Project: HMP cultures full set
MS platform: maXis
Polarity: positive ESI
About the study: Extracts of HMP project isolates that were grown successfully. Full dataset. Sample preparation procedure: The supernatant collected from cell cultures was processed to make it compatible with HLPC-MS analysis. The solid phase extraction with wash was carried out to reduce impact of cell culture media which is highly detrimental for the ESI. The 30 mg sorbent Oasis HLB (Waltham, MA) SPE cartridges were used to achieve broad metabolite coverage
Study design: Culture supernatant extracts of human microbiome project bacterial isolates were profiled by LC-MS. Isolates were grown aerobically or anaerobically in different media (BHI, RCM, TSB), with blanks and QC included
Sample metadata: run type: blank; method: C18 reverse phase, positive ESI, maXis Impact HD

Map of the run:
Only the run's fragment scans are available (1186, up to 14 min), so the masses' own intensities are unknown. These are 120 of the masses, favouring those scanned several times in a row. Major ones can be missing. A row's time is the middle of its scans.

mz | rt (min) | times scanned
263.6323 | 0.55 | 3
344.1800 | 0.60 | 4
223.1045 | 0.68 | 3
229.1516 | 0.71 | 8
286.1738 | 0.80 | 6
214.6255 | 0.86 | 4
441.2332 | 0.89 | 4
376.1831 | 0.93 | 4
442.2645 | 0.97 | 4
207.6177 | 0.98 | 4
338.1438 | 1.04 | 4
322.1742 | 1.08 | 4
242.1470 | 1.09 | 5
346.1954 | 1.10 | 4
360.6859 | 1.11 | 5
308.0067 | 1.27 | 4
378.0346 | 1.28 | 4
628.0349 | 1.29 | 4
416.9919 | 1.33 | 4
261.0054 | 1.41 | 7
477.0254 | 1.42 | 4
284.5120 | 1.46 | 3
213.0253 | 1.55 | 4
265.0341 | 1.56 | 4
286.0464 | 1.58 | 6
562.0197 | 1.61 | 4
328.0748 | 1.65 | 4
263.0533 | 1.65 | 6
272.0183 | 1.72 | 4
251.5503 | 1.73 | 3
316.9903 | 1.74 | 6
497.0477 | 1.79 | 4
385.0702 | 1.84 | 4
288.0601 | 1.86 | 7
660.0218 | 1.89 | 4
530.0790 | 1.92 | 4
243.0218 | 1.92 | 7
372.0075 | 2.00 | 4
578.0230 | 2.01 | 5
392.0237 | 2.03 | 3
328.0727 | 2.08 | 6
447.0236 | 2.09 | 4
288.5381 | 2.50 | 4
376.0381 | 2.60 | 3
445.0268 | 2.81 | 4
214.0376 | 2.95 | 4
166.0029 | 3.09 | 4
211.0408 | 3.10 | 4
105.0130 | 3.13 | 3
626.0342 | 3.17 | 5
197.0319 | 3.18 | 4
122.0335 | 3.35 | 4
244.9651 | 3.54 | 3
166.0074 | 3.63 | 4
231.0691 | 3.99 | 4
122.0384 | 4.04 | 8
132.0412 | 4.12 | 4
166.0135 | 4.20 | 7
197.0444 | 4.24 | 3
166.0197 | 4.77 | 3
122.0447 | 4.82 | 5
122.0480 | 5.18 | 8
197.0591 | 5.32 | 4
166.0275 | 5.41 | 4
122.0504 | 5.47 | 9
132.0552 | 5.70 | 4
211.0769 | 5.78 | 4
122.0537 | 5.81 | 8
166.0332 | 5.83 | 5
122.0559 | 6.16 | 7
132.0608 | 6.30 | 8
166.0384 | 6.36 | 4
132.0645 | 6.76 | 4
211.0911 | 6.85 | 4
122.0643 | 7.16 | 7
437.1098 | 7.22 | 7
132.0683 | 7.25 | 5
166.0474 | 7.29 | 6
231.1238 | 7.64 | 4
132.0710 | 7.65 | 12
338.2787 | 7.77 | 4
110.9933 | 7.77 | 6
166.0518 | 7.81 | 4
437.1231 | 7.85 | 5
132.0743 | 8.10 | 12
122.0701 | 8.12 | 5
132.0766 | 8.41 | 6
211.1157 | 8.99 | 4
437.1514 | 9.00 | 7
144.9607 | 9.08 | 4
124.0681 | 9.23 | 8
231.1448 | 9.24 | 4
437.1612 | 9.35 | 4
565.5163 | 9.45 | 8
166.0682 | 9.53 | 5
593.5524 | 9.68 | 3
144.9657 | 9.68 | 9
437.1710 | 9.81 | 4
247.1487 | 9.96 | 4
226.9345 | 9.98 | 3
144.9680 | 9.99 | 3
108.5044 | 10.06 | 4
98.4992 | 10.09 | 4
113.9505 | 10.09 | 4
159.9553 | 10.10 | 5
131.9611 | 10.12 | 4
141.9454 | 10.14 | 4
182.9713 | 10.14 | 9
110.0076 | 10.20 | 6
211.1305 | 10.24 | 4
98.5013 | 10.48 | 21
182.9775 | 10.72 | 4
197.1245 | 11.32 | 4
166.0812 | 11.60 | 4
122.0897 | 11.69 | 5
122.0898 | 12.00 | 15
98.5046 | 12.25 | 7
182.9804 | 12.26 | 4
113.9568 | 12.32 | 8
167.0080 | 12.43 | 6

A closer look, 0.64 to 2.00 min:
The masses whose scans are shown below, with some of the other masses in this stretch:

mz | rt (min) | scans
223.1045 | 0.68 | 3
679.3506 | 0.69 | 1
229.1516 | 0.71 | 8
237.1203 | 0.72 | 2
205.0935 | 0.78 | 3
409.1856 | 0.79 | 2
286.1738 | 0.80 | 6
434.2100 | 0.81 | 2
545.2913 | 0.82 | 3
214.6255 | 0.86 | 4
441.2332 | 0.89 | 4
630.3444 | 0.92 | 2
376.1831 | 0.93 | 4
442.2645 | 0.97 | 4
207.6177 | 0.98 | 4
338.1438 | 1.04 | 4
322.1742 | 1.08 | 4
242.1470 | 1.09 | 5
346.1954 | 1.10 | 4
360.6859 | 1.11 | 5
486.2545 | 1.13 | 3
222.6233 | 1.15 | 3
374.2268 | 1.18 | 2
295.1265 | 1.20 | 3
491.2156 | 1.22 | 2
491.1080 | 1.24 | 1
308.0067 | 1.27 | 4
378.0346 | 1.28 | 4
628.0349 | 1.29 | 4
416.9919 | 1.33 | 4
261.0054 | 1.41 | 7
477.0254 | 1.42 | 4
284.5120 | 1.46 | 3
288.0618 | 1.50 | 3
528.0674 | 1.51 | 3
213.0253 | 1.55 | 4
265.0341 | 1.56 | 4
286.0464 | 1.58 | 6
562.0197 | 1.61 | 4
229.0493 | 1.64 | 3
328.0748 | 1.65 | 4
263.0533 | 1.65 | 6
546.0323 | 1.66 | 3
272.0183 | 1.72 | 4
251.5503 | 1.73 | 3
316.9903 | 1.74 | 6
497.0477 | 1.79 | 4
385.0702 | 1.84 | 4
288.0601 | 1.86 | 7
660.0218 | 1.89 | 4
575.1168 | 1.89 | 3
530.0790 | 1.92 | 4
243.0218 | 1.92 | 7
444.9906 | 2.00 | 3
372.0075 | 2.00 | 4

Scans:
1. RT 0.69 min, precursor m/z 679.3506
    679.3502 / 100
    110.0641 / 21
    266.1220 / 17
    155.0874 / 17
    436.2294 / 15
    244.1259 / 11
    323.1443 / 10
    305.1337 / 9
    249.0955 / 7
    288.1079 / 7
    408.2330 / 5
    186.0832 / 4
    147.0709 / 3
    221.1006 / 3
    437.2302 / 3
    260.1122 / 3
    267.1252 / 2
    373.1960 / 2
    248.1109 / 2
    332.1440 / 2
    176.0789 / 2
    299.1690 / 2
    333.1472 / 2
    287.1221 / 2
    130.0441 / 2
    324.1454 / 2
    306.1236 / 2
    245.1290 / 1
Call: C29H47N10O9+; most likely C29H46N10O9 as [M+H]+. No structure assigned. Class: Polypeptides.
Structure candidates for C29H46N10O9 [M+H]+, most likely first: CC(C)CC(NC(=O)CNC(=O)C(CCC(N)=O)NC(=O)C(N)Cc1cnc[nH]1)C(=O)N1CCCC1C(=O)NC(CCC(N)=O)C(=O)O (19%) | CCC(C)C(NC(=O)CNC(=O)C(CCC(N)=O)NC(=O)C(N)Cc1cnc[nH]1)C(=O)N1CCCC1C(=O)NC(CCC(N)=O)C(=O)O (in silico) (5%) | something else (76%)

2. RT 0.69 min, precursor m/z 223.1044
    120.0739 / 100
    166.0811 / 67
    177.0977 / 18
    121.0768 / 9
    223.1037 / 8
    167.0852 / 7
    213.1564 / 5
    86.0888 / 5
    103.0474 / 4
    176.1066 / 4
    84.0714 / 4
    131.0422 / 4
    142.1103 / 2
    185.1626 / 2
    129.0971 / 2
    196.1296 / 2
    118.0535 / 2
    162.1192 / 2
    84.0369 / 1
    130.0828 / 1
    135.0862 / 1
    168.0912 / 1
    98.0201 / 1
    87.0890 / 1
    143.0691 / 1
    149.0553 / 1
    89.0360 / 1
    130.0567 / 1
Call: Tentative composition C9H16N2NaO3+. Another ion of the same compound would help confirm this. Much of the strong signal is not assigned to this ion.

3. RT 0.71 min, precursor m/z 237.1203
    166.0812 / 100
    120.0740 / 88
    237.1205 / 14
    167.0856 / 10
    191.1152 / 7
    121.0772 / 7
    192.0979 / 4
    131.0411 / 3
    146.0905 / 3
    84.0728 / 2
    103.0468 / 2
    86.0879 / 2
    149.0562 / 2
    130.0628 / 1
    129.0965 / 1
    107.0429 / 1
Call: Tentative composition C10H18N2NaO3+. Another ion of the same compound would help confirm this. Much of the strong signal is not assigned to this ion.

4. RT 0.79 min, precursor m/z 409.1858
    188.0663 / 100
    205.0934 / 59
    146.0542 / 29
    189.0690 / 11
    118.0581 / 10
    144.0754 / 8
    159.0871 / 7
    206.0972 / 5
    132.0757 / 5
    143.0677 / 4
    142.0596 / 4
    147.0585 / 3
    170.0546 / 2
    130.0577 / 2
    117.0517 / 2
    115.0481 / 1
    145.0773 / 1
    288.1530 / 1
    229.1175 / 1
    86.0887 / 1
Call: The ion is C22H25N4O4+. Class: Indoles and derivatives.
Peaks: 132.0757 C4H10N3O2+ | 142.0596 C5H8N3O2+ | 144.0754 C5H10N3O2+ | 159.0871 C5H11N4O2+ | 188.0663 C6H10N3O4+ | 205.0934 C6H13N4O4+

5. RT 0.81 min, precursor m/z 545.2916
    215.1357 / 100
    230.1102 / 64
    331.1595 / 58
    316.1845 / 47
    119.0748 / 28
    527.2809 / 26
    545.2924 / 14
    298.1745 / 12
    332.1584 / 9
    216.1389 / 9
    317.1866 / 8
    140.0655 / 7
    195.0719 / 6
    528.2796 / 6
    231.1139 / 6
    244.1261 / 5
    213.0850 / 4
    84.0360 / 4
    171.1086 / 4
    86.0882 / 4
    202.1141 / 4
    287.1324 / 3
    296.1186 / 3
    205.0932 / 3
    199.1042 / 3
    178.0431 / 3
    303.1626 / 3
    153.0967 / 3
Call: C23H41N6O9+; most likely C23H40N6O9 as [M+H]+. No structure assigned. Class: Carboxylic acids and derivatives.
Structure candidates for C23H40N6O9 [M+H]+, most likely first: CC(C)C(NC(=O)C1CCCN1C(=O)C(NC(=O)C(CCC(N)=O)NC(=O)C(N)C(C)O)C(C)O)C(=O)O (in silico) (22%) | something else (78%)
Peaks: 195.0719 C4H11N4O5+ | 244.1261 C5H18N5O6+ | 298.1745 C14H24N3O4+ | 316.1845 C14H26N3O5+ | 331.1595 C13H23N4O6+ | 527.2809 C23H39N6O8+ (H2O lost) | 545.2924 C23H41N6O9+ precursor

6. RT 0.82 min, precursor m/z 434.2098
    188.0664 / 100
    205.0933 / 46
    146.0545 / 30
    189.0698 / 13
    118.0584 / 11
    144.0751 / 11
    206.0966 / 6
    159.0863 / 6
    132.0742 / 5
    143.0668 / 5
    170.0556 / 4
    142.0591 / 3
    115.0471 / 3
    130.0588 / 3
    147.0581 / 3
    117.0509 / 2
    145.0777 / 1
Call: C22H32N3O4S+; most likely C22H31N3O4S as [M+H]+. No structure assigned.
Peaks: 144.0751 C5H10N3O2+ | 146.0545 C4H8N3O3+ | 170.0556 C6H8N3O3+ | 188.0664 C6H10N3O4+

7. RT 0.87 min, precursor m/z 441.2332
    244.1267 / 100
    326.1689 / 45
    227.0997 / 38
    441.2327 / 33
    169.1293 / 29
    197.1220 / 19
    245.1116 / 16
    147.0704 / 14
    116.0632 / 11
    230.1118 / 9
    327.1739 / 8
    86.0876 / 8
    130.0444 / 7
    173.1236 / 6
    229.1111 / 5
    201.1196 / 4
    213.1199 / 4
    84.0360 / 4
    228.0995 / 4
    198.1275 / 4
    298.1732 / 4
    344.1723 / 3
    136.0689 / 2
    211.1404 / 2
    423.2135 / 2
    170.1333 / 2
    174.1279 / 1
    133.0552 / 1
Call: C20H33N4O7+; most likely C20H32N4O7 as [M+H]+. No structure assigned.
Structure candidates for C20H32N4O7 [M+H]+, most likely first: CC(C)C(NC(=O)C1CCCN1)C(=O)NC(CCC(=O)O)C(=O)N1CCCC1C(=O)O (in silico) (14%) | something else (86%)
Peaks: 213.1199 C5H17N4O5+ | 230.1118 C9H16N3O4+ | 244.1267 C10H18N3O4+ (C10H15NO3 lost) | 245.1116 C10H17N2O5+ (C10H16N2O2 lost) | 326.1689 C15H24N3O5+ (C5H9NO2 lost) | 441.2327 C20H33N4O7+ precursor

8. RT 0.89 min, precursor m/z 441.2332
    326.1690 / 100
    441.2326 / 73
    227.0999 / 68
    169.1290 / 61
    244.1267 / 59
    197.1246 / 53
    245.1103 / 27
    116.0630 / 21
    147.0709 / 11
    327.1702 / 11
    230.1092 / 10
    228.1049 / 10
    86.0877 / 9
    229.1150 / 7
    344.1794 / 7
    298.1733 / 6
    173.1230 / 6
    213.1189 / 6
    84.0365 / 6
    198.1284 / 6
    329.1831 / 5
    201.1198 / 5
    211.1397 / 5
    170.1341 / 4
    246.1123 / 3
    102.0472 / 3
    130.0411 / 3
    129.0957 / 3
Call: C20H33N4O7+; most likely C20H32N4O7 as [M+H]+. No structure assigned.
Structure candidates for C20H32N4O7 [M+H]+, most likely first: CC(C)C(NC(=O)C1CCCN1)C(=O)NC(CCC(=O)O)C(=O)N1CCCC1C(=O)O (in silico) (14%) | something else (86%)
Peaks: 116.0630 C9H8+• | 197.1246 C5H17N4O4+ | 211.1397 C6H19N4O4+ | 213.1189 C5H17N4O5+ | 229.1150 C5H17N4O6+ | 244.1267 C10H18N3O4+ (C10H15NO3 lost) | 245.1103 C5H17N4O7+ (C15H16 lost) | 326.1690 C15H24N3O5+ (C5H9NO2 lost) | 344.1794 C15H26N3O6+ (C5H7NO lost) | 441.2326 C20H33N4O7+ precursor

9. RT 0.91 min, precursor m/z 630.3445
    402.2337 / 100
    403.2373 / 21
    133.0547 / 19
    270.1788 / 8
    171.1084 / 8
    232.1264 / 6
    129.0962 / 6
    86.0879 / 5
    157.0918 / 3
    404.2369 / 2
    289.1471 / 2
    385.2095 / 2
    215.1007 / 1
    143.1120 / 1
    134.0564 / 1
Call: C27H48N7O10+; most likely C27H47N7O10 as [M+H]+. No structure assigned. Class: Polypeptides.

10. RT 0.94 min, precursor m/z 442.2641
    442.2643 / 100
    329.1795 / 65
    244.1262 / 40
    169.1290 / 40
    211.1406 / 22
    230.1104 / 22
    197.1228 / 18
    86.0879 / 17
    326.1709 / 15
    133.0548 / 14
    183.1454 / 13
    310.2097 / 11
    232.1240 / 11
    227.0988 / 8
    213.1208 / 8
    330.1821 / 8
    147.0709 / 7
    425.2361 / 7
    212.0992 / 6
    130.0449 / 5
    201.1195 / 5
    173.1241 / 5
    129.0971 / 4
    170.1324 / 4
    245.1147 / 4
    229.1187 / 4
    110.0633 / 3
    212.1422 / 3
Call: C20H36N5O6+; most likely C20H35N5O6 as [M+H]+. No structure assigned.
Peaks: 197.1228 C5H17N4O4+ | 211.1406 C6H19N4O4+ | 213.1208 C8H15N5O2+• | 227.0988 C5H15N4O6+ | 229.1187 C10H17N2O4+ | 244.1262 C5H18N5O6+ (C15H18 lost) | 326.1709 C15H24N3O5+ (C5H12N2O lost) | 329.1795 C14H25N4O5+ (C6H11NO lost) | 425.2361 C20H33N4O6+ (NH3 lost) | 442.2643 C20H36N5O6+ precursor

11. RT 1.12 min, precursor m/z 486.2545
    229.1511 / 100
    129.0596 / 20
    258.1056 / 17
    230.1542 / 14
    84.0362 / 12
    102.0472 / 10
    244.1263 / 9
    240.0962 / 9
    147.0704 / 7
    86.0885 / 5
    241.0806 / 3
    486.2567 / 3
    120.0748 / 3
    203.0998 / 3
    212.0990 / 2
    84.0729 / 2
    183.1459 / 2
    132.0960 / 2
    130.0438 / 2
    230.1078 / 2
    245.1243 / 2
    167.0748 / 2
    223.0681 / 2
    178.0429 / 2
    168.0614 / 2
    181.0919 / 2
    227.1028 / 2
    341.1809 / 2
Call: Tentative composition C21H36N5O8+.
Peaks: 102.0472 C8H6+• | 240.0962 C10H14N3O4+ | 244.1263 C5H18N5O6+ | 486.2567 C21H36N5O8+ precursor

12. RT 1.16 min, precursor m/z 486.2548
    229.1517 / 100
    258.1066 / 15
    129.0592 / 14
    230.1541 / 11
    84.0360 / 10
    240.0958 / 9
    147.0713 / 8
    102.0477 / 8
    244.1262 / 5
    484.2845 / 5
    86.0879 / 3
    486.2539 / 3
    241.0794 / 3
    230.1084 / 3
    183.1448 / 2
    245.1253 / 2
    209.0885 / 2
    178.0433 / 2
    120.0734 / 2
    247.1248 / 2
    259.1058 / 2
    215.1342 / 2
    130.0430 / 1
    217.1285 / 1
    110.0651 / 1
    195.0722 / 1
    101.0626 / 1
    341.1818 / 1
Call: C21H36N5O8+; most likely C21H35N5O8 as [M+H]+. No structure assigned.
Structure candidates for C21H35N5O8 [M+H]+, most likely first: CCC(C)C(NC(=O)C1CCCN1C(=O)C(CCC(N)=O)NC(=O)C(N)CCC(=O)O)C(=O)O (in silico) (6%) | CC(C)CC(NC(=O)C1CCCN1C(=O)C(CCC(N)=O)NC(=O)C(N)CCC(=O)O)C(=O)O (in silico) (5%) | something else (89%)
Peaks: 240.0958 C10H14N3O4+ | 244.1262 C5H18N5O6+ | 258.1066 C10H16N3O5+ | 486.2539 C21H36N5O8+ precursor

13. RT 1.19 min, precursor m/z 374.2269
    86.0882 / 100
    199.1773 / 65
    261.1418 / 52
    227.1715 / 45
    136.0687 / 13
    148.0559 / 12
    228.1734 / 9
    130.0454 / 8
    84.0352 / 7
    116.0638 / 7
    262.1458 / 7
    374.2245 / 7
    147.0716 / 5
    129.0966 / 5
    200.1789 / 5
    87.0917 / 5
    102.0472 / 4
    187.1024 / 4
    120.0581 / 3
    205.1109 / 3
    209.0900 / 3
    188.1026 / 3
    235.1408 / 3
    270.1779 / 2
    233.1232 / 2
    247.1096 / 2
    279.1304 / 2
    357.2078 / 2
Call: C17H32N3O6+; most likely C17H31N3O6 as [M+H]+. No structure assigned. Much of the strong signal is not assigned to this ion.

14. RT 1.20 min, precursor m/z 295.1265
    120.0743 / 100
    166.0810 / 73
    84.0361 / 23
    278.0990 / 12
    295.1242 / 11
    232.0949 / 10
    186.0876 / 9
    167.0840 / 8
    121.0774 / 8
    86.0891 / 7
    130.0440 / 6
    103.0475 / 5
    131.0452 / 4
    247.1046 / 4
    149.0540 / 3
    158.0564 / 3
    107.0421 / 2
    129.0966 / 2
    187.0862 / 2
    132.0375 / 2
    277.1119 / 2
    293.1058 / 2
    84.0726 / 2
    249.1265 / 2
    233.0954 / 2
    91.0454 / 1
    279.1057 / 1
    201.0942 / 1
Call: Tentative composition C12H20N2NaO5+.

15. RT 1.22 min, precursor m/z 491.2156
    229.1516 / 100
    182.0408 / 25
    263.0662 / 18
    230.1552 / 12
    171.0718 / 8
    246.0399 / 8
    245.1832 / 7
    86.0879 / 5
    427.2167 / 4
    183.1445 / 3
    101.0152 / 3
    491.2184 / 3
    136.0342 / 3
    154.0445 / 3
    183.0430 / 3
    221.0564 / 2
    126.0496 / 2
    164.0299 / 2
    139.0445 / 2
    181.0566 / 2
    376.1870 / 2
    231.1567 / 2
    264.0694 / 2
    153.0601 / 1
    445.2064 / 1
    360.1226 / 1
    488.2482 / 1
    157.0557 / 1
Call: C20H35N4O8S+; most likely C20H34N4O8S as [M+H]+. No structure assigned.

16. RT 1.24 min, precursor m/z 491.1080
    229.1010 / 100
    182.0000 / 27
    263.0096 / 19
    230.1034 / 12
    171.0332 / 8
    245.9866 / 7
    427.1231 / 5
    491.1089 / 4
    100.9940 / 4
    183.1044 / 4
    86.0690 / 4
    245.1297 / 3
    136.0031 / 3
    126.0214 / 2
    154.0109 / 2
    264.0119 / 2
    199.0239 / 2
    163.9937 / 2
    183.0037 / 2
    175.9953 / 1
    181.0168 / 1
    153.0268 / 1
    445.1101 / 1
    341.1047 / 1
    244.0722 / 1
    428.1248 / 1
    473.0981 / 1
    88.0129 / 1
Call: Ranked ion formulas (unconfirmed): C17H23N4O11S+, score 0.17.

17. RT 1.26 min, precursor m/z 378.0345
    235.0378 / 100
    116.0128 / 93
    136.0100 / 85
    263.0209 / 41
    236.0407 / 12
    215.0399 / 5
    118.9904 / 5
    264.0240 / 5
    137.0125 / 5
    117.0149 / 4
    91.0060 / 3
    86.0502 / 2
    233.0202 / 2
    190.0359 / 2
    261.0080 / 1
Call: Formula only (level 4): C16H9F2N3O4S, [M+H]+.
Peaks: 118.9904 C2H3N2O2S+ | 215.0399 C12H5F2N2+ (C4H5NO4S lost)

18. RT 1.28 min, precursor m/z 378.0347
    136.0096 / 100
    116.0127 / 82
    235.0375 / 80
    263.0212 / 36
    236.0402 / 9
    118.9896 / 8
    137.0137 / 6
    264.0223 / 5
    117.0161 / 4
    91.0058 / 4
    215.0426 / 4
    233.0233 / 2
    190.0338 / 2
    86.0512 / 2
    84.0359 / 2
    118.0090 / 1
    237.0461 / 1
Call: Level 4: C16H9F2N3O4S | [M+H]+.

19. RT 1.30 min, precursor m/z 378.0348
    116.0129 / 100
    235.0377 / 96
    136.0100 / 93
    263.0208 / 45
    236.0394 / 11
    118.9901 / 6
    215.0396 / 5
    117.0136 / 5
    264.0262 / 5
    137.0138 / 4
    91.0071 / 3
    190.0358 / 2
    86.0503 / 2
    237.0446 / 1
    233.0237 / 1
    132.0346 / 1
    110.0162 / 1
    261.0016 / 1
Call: Best formula C16H9F2N3O4S as [M+H]+; not identified further.
Peaks: 118.9901 C2H3N2O2S+

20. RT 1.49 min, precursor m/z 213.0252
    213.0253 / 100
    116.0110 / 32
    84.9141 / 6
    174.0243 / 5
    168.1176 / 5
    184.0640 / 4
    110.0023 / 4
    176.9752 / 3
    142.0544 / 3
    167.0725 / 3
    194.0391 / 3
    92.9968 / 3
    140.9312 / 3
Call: Ranked ion formulas (unconfirmed): C6H13O4S2+, score 0.18.

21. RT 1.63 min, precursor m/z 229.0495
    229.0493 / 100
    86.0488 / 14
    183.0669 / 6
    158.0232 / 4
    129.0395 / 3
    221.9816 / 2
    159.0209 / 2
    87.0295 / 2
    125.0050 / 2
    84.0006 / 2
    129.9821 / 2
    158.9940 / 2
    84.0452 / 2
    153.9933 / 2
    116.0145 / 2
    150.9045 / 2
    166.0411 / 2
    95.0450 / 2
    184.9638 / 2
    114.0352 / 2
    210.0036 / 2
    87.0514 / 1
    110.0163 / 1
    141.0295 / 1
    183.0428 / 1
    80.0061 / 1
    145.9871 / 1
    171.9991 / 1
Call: Neutral losses: CH2O2 to 183.0428. By mass alone: 84.0452 C4H6NO+.

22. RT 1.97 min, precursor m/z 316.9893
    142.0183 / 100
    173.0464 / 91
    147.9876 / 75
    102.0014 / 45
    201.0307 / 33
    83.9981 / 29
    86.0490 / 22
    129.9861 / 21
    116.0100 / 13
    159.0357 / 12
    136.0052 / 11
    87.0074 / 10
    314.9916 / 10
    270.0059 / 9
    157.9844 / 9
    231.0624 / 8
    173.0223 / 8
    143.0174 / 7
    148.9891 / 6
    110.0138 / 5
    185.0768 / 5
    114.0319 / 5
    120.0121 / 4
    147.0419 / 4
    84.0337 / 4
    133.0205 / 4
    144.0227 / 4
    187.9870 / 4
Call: By mass alone: 87.0074 C3H3O3+. Ranked ion formulas (unconfirmed): C10H9N2O6S2+, score 0.48.

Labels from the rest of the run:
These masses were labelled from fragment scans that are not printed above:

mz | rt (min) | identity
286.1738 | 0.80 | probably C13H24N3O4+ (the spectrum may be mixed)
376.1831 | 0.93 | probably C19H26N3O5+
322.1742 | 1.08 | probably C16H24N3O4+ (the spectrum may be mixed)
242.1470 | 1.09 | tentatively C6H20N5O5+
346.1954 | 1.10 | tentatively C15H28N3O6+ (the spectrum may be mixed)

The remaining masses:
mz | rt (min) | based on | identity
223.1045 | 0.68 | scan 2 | tentatively C9H16N2NaO3+ (the spectrum may be mixed)
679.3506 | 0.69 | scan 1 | probably C29H46N10O9 [M+H]+
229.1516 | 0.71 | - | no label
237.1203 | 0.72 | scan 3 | tentatively C10H18N2NaO3+ (the spectrum may be mixed)
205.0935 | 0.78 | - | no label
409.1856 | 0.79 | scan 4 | C22H25N4O4+
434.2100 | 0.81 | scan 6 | probably C22H31N3O4S [M+H]+
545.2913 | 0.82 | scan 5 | probably C23H40N6O9 [M+H]+
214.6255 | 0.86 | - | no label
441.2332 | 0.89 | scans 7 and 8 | probably C20H32N4O7 [M+H]+
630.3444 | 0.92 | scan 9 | probably C27H47N7O10 [M+H]+
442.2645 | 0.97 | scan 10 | probably C20H35N5O6 [M+H]+
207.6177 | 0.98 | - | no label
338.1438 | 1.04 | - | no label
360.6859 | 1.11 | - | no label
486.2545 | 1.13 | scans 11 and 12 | probably C21H35N5O8 [M+H]+
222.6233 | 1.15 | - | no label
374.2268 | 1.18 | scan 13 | probably C17H31N3O6 [M+H]+ (the spectrum may be mixed)
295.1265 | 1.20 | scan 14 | tentatively C12H20N2NaO5+
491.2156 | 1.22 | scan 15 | probably C20H34N4O8S [M+H]+
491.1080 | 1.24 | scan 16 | no label
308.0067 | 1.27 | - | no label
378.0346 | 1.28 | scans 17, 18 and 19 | probably C16H9F2N3O4S [M+H]+
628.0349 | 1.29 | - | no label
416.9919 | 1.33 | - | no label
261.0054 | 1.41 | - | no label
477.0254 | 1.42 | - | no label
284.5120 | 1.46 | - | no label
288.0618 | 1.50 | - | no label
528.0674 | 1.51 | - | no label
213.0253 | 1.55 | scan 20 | no label
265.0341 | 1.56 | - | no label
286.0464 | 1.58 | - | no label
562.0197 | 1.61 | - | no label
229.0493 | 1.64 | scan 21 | no label
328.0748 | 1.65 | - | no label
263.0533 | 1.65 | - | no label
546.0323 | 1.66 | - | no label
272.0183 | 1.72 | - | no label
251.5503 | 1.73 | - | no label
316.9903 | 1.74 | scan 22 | no label
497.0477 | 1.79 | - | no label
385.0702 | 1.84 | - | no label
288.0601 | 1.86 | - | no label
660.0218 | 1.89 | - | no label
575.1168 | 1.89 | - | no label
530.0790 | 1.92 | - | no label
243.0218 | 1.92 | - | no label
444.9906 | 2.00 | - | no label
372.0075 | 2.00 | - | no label